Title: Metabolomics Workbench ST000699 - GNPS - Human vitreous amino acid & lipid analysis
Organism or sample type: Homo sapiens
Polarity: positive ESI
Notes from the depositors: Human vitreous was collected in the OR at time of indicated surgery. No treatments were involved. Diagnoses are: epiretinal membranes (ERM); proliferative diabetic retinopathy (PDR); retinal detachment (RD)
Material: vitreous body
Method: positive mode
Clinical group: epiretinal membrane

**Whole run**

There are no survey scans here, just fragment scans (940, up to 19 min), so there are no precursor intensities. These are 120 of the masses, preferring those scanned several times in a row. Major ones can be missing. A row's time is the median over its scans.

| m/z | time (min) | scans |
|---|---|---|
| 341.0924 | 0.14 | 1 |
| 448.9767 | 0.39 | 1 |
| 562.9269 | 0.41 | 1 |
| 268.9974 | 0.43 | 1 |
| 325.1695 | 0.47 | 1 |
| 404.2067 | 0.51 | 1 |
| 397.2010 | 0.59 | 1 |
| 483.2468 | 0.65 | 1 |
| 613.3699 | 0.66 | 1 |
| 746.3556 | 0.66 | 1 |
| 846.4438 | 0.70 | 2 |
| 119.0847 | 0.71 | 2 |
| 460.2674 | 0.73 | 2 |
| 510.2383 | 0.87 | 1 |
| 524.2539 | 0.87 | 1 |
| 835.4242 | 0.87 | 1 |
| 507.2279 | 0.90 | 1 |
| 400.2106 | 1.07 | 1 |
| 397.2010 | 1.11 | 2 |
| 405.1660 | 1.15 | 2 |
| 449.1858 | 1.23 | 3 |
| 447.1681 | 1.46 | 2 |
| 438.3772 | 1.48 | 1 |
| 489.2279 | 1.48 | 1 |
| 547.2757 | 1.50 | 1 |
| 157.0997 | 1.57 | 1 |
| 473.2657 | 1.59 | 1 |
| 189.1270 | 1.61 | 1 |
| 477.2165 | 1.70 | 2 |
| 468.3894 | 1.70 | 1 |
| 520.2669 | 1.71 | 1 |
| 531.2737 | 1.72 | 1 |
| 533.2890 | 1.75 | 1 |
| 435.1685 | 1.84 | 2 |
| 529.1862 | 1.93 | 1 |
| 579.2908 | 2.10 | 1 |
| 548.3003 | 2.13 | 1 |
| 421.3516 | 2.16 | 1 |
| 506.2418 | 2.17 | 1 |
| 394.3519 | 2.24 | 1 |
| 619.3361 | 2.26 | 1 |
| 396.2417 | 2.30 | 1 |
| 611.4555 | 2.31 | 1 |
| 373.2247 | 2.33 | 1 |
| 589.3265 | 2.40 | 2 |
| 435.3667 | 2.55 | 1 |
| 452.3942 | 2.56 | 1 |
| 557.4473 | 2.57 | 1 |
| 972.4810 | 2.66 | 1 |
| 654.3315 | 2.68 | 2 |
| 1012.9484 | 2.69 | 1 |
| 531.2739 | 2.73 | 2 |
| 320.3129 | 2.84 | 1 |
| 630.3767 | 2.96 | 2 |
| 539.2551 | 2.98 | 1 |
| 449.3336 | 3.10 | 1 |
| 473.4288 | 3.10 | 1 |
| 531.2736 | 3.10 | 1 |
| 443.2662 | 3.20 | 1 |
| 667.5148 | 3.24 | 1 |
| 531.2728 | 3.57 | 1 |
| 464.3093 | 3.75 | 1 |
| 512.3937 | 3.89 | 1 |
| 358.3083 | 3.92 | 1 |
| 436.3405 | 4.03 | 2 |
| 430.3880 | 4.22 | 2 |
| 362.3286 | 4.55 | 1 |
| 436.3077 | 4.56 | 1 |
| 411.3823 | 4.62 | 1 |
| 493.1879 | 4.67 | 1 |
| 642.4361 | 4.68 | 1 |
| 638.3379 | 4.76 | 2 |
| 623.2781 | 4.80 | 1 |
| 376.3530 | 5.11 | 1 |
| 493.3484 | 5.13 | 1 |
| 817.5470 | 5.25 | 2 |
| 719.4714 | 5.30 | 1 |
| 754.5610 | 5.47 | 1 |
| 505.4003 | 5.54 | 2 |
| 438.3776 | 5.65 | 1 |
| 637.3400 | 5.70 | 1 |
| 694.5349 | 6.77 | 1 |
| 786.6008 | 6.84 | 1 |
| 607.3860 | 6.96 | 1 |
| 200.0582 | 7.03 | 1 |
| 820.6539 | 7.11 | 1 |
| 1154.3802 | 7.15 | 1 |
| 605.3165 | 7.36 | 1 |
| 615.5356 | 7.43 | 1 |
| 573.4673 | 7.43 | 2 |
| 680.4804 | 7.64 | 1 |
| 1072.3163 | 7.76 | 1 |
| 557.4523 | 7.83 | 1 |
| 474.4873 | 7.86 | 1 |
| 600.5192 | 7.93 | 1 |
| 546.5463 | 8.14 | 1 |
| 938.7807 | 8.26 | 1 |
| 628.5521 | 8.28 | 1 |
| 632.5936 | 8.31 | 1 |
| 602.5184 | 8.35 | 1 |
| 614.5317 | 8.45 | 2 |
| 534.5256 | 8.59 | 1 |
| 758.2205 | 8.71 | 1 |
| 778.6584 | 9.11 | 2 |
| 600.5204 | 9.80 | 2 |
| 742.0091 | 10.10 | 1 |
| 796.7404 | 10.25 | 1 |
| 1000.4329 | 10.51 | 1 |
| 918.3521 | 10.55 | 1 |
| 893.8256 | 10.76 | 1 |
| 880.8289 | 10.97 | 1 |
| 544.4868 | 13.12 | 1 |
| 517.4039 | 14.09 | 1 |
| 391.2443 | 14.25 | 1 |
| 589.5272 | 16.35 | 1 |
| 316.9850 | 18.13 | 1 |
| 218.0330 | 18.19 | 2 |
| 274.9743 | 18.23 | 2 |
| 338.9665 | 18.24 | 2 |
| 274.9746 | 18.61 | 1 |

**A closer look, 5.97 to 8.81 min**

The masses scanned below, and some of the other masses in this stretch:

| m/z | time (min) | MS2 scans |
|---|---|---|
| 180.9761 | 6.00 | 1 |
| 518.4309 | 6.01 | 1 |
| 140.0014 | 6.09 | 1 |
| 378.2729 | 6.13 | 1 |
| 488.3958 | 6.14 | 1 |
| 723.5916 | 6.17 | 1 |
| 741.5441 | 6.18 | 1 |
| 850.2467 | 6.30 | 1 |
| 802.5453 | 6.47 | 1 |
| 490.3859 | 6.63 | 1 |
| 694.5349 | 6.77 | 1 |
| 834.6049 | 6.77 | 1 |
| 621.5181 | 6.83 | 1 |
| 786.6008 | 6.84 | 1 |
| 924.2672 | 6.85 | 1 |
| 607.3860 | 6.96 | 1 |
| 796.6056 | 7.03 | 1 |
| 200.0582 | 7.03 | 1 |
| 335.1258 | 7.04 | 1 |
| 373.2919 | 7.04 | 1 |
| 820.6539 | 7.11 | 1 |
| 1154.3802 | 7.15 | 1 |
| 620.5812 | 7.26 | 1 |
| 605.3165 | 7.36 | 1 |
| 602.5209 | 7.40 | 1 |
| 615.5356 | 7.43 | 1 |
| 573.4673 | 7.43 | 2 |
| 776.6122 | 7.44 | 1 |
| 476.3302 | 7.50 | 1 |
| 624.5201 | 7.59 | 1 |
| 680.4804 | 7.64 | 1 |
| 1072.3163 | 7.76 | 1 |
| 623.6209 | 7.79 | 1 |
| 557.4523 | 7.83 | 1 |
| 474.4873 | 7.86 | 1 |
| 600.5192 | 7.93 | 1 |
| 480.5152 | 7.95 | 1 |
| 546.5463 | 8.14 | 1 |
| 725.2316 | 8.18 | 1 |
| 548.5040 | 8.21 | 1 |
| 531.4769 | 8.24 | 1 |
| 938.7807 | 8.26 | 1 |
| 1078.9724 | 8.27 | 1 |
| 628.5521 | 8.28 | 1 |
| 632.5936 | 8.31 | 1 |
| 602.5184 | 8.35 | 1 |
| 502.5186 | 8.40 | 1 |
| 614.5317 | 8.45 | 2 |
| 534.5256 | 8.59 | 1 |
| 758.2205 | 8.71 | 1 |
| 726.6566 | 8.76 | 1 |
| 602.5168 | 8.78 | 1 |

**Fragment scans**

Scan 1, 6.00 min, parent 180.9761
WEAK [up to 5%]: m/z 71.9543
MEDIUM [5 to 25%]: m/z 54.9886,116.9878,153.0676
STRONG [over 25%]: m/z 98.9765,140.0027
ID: Reads as inorganic or metal-containing ion. Confidence 0.80.

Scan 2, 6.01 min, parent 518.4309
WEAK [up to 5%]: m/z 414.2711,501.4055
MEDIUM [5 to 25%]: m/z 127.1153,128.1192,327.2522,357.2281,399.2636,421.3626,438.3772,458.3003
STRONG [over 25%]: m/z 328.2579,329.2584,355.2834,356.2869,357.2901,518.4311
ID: Best ion formula, uncertain: C29H58NO6+. The selected precursor is its M+2 isotope peak. Confidence 0.77.

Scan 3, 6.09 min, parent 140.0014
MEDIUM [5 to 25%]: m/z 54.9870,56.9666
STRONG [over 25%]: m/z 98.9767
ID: Reads as inorganic or metal-containing ion. Confidence 0.80.

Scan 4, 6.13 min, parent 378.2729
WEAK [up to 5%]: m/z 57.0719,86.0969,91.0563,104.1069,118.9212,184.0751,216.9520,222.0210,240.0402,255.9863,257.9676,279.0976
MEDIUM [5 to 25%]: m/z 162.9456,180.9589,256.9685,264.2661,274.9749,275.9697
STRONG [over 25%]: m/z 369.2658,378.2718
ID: Fragments with one fitting formula: 104.1069 C5H14NO+, 86.0969 C5H12N+.

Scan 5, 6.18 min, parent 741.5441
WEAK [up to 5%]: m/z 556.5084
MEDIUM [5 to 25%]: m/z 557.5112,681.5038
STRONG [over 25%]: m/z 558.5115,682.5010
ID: Best ion formula, uncertain: C42H78O8P+. Another ion of the same compound would help confirm this.

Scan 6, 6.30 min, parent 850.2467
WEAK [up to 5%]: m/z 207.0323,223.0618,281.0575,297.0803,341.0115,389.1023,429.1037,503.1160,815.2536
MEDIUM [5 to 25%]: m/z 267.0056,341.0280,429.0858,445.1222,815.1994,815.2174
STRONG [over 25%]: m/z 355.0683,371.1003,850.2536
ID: Reads as siloxane background ion. Confidence 0.95.

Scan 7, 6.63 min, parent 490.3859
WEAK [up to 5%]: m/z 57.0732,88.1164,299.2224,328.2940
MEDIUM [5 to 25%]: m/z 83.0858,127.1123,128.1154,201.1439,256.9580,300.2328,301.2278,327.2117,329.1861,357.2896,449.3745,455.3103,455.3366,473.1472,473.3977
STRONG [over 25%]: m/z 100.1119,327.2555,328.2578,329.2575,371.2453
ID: Fragments with one fitting formula: 100.1119 C6H14N+, 83.0858 C6H11+.

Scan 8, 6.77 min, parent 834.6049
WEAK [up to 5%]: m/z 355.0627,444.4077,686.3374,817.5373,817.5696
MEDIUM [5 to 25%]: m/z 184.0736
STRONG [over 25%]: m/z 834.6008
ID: Tentatively the lipid PC 40:6 (C48H84NO8P, [M+H]+). Another ion of the same compound would help confirm this. Confidence 0.54.
Fragment ions:
  834.6008 precursor
  817.5696 C48H82O8P+
  444.4077 C26H54NO4+
  184.0736 C5H15NO4P+

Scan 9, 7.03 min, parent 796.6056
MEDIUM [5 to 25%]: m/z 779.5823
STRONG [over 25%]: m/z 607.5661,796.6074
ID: phosphatidylglycerol (or its isomer BMP); PG 36:0; C42H83O10P; [M+NH4]+.
Fragment ions:
  796.6074 precursor
  779.5823 C42H84O10P+
  607.5661 C39H75O4+

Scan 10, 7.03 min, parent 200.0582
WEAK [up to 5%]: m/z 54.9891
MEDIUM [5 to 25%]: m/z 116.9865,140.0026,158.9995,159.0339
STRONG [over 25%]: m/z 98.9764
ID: Reads as calcium adduct ion (CaC7H14NO3+). Confidence 0.58.

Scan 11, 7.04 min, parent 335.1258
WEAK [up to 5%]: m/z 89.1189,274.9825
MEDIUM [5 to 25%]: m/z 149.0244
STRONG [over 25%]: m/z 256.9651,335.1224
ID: Best ion formula, uncertain: C19H20NaO4+.

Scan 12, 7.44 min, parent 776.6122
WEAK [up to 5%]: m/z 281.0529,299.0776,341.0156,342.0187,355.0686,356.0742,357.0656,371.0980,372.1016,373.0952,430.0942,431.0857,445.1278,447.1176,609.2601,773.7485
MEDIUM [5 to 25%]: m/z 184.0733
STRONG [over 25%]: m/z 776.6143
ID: Level 3: PC 35:0 | C43H86NO8P | [M+H]+.
Fragment ions:
  776.6143 precursor
  184.0733 C5H15NO4P+

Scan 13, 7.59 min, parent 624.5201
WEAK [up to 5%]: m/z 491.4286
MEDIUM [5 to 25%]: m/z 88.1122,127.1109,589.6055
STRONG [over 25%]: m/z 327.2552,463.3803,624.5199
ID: triacylglycerol; TG 34:2; C37H66O6; [M+NH4]+.
Fragment ions:
  624.5199 precursor
  463.3803 C29H51O4+
  327.2552 C19H35O4+
  127.1109 C8H15O+
  88.1122 C5H14N+

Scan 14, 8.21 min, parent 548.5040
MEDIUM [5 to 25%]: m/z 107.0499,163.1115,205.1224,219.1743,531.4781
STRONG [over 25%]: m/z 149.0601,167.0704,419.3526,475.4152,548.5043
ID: The ion is C35H66NO3+. Confidence 1.00. Class: Fatty Acyls.
Fragment ions:
  548.5043 precursor
  531.4781 C35H63O3+
  475.4152 C31H55O3+
  419.3526 C27H47O3+
  219.1743 C15H23O+
  205.1224 C13H17O2+
  167.0704 C9H11O3+
  163.1115 C11H15O+
  149.0601 C9H9O2+
  107.0499 C7H7O+

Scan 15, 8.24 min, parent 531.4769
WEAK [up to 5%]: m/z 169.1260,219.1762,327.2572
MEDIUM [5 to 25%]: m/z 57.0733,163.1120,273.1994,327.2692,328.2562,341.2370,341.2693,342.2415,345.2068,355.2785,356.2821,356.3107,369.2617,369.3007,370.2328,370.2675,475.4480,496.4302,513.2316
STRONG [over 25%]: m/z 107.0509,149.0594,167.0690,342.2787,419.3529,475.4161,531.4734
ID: [M+H]+ of C35H62O3; a weak lead is Irganox 1076, CCCCCCCCCCCCCCCCCCOC(=O)CCc1cc(C(C)(C)C)c(O)c(C(C)(C)C)c1 or something close to it. Confidence 0.66. Class: Fatty Acyls. This scan alone may not settle the call.
Fragment ions:
  531.4734 precursor
  475.4480 C32H59O2+
  475.4161 C31H55O3+
  419.3529 C27H47O3+
  219.1762 C15H23O+
  167.0690 C9H11O3+
  163.1120 C11H15O+
  149.0594 C9H9O2+
Possible structures for C35H62O3 [M+H]+ (probability):
  Irganox 1076, CCCCCCCCCCCCCCCCCCOC(=O)CCc1cc(C(C)(C)C)c(O)c(C(C)(C)C)c1 0.38
  octadecyl 3-(2,3-ditert-butyl-4-hydroxyphenyl)propanoate, CCCCCCCCCCCCCCCCCCOC(=O)CCc1ccc(O)c(C(C)(C)C)c1C(C)(C)C 0.05
  octadecyl 3-(2,6-ditert-butyl-4-hydroxyphenyl)propanoate, CCCCCCCCCCCCCCCCCCOC(=O)CCc1c(C(C)(C)C)cc(O)cc1C(C)(C)C 0.04
  CCCCCCCCCCCCCCCC(CC)OC(=O)CCc1cc(C(C)(C)C)c(O)c(C(C)(C)C)c1 0.03
  CC(C)CCCCCCCCCCCCCCCOC(=O)CCc1cc(C(C)(C)C)c(O)c(C(C)(C)C)c1 0.03
  something else 0.47

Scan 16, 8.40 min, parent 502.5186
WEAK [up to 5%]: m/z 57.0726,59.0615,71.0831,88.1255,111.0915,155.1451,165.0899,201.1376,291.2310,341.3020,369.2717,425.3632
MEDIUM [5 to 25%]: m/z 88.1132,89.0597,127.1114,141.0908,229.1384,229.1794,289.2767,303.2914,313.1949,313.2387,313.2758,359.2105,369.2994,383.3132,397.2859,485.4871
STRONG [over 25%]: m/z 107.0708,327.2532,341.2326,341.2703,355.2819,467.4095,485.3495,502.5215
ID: Best ion formula, uncertain: C31H68NO3+.

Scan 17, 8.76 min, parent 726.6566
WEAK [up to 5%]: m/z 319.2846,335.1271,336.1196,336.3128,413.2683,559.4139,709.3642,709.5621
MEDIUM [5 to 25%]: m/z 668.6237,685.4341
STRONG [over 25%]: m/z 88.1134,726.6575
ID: Best ion formula, uncertain: C44H88NO6+. This scan alone may not settle the call. Confidence 0.76.
Fragment ions:
  726.6575 precursor
  668.6237 C41H82NO5+
  319.2846 C18H39O4+

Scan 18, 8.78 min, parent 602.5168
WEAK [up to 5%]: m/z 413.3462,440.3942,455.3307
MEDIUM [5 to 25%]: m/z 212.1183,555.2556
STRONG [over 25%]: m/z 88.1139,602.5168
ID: Best ion formula, uncertain: C35H70NO6+. The selected precursor is its M+2 isotope peak.

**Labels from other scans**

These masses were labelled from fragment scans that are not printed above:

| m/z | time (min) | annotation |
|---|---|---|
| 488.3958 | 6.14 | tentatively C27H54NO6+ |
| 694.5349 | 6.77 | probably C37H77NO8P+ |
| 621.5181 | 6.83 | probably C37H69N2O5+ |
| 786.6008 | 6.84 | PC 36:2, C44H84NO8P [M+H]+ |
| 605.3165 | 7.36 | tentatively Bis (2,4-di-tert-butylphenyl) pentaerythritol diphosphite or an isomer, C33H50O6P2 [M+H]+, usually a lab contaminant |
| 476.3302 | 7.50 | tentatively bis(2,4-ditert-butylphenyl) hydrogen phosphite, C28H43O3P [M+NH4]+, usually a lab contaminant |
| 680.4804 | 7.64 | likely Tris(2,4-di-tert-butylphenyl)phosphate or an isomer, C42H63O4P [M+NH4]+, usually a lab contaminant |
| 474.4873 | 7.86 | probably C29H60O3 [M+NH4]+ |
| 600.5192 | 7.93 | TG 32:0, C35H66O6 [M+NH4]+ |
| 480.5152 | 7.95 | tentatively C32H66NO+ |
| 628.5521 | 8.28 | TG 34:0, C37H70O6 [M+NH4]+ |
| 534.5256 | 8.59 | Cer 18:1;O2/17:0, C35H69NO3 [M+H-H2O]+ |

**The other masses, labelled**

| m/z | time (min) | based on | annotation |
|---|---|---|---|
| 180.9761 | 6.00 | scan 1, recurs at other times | probably an inorganic or metal-containing ion (perhaps background, or a peak's tail) |
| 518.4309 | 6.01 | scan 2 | perhaps an isotope peak of C29H58NO6+ |
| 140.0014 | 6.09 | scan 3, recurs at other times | probably an inorganic or metal-containing ion (perhaps background, or a peak's tail) |
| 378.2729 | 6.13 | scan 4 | unlabelled |
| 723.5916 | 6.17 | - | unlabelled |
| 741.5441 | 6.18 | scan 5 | tentatively C42H78O8P+ |
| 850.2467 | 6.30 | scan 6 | probably a siloxane background ion |
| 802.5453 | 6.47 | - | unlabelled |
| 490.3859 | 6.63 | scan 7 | unlabelled |
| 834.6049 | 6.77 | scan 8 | tentatively PC 40:6, C48H84NO8P [M+H]+ |
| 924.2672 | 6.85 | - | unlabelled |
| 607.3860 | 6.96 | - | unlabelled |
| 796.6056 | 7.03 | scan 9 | PG 36:0 or its isomer BMP, C42H83O10P [M+NH4]+ |
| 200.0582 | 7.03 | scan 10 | probably a calcium adduct ion |
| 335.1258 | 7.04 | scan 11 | tentatively C19H20NaO4+ |
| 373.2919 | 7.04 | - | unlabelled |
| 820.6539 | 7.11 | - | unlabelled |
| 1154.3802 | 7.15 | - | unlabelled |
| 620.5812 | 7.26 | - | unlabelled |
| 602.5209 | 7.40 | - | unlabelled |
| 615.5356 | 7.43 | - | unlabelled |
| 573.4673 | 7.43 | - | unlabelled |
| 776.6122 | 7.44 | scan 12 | PC 35:0, C43H86NO8P [M+H]+ |
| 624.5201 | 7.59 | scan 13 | TG 34:2, C37H66O6 [M+NH4]+ |
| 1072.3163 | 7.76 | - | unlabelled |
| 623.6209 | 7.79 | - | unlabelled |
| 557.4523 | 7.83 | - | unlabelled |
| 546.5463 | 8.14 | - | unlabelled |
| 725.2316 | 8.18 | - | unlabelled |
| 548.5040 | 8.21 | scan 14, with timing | probably [M+NH4]+ of the molecule that gives 531.4769 (tentatively Irganox 1076 or an isomer), usually a lab contaminant |
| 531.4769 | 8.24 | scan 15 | tentatively Irganox 1076 or an isomer, C35H62O3 [M+H]+, usually a lab contaminant |
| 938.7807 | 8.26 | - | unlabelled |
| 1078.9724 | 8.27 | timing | probably [2M+NH4]+ of the molecule that gives 531.4769 (tentatively Irganox 1076 or an isomer), usually a lab contaminant |
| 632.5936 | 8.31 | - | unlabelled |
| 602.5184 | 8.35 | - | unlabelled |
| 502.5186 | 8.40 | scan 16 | tentatively C31H68NO3+ |
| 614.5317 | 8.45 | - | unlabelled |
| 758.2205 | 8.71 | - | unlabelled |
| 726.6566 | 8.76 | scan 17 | tentatively C44H88NO6+ |
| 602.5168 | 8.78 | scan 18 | perhaps an isotope peak of C35H70NO6+ |

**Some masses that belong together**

- At 8.24 min, 3 masses probably come from one molecule, tentatively Irganox 1076 or an isomer (C35H62O3), usually a lab contaminant: 531.4769 [M+H]+, 548.5040 [M+NH4]+ and 1078.9724 [2M+NH4]+.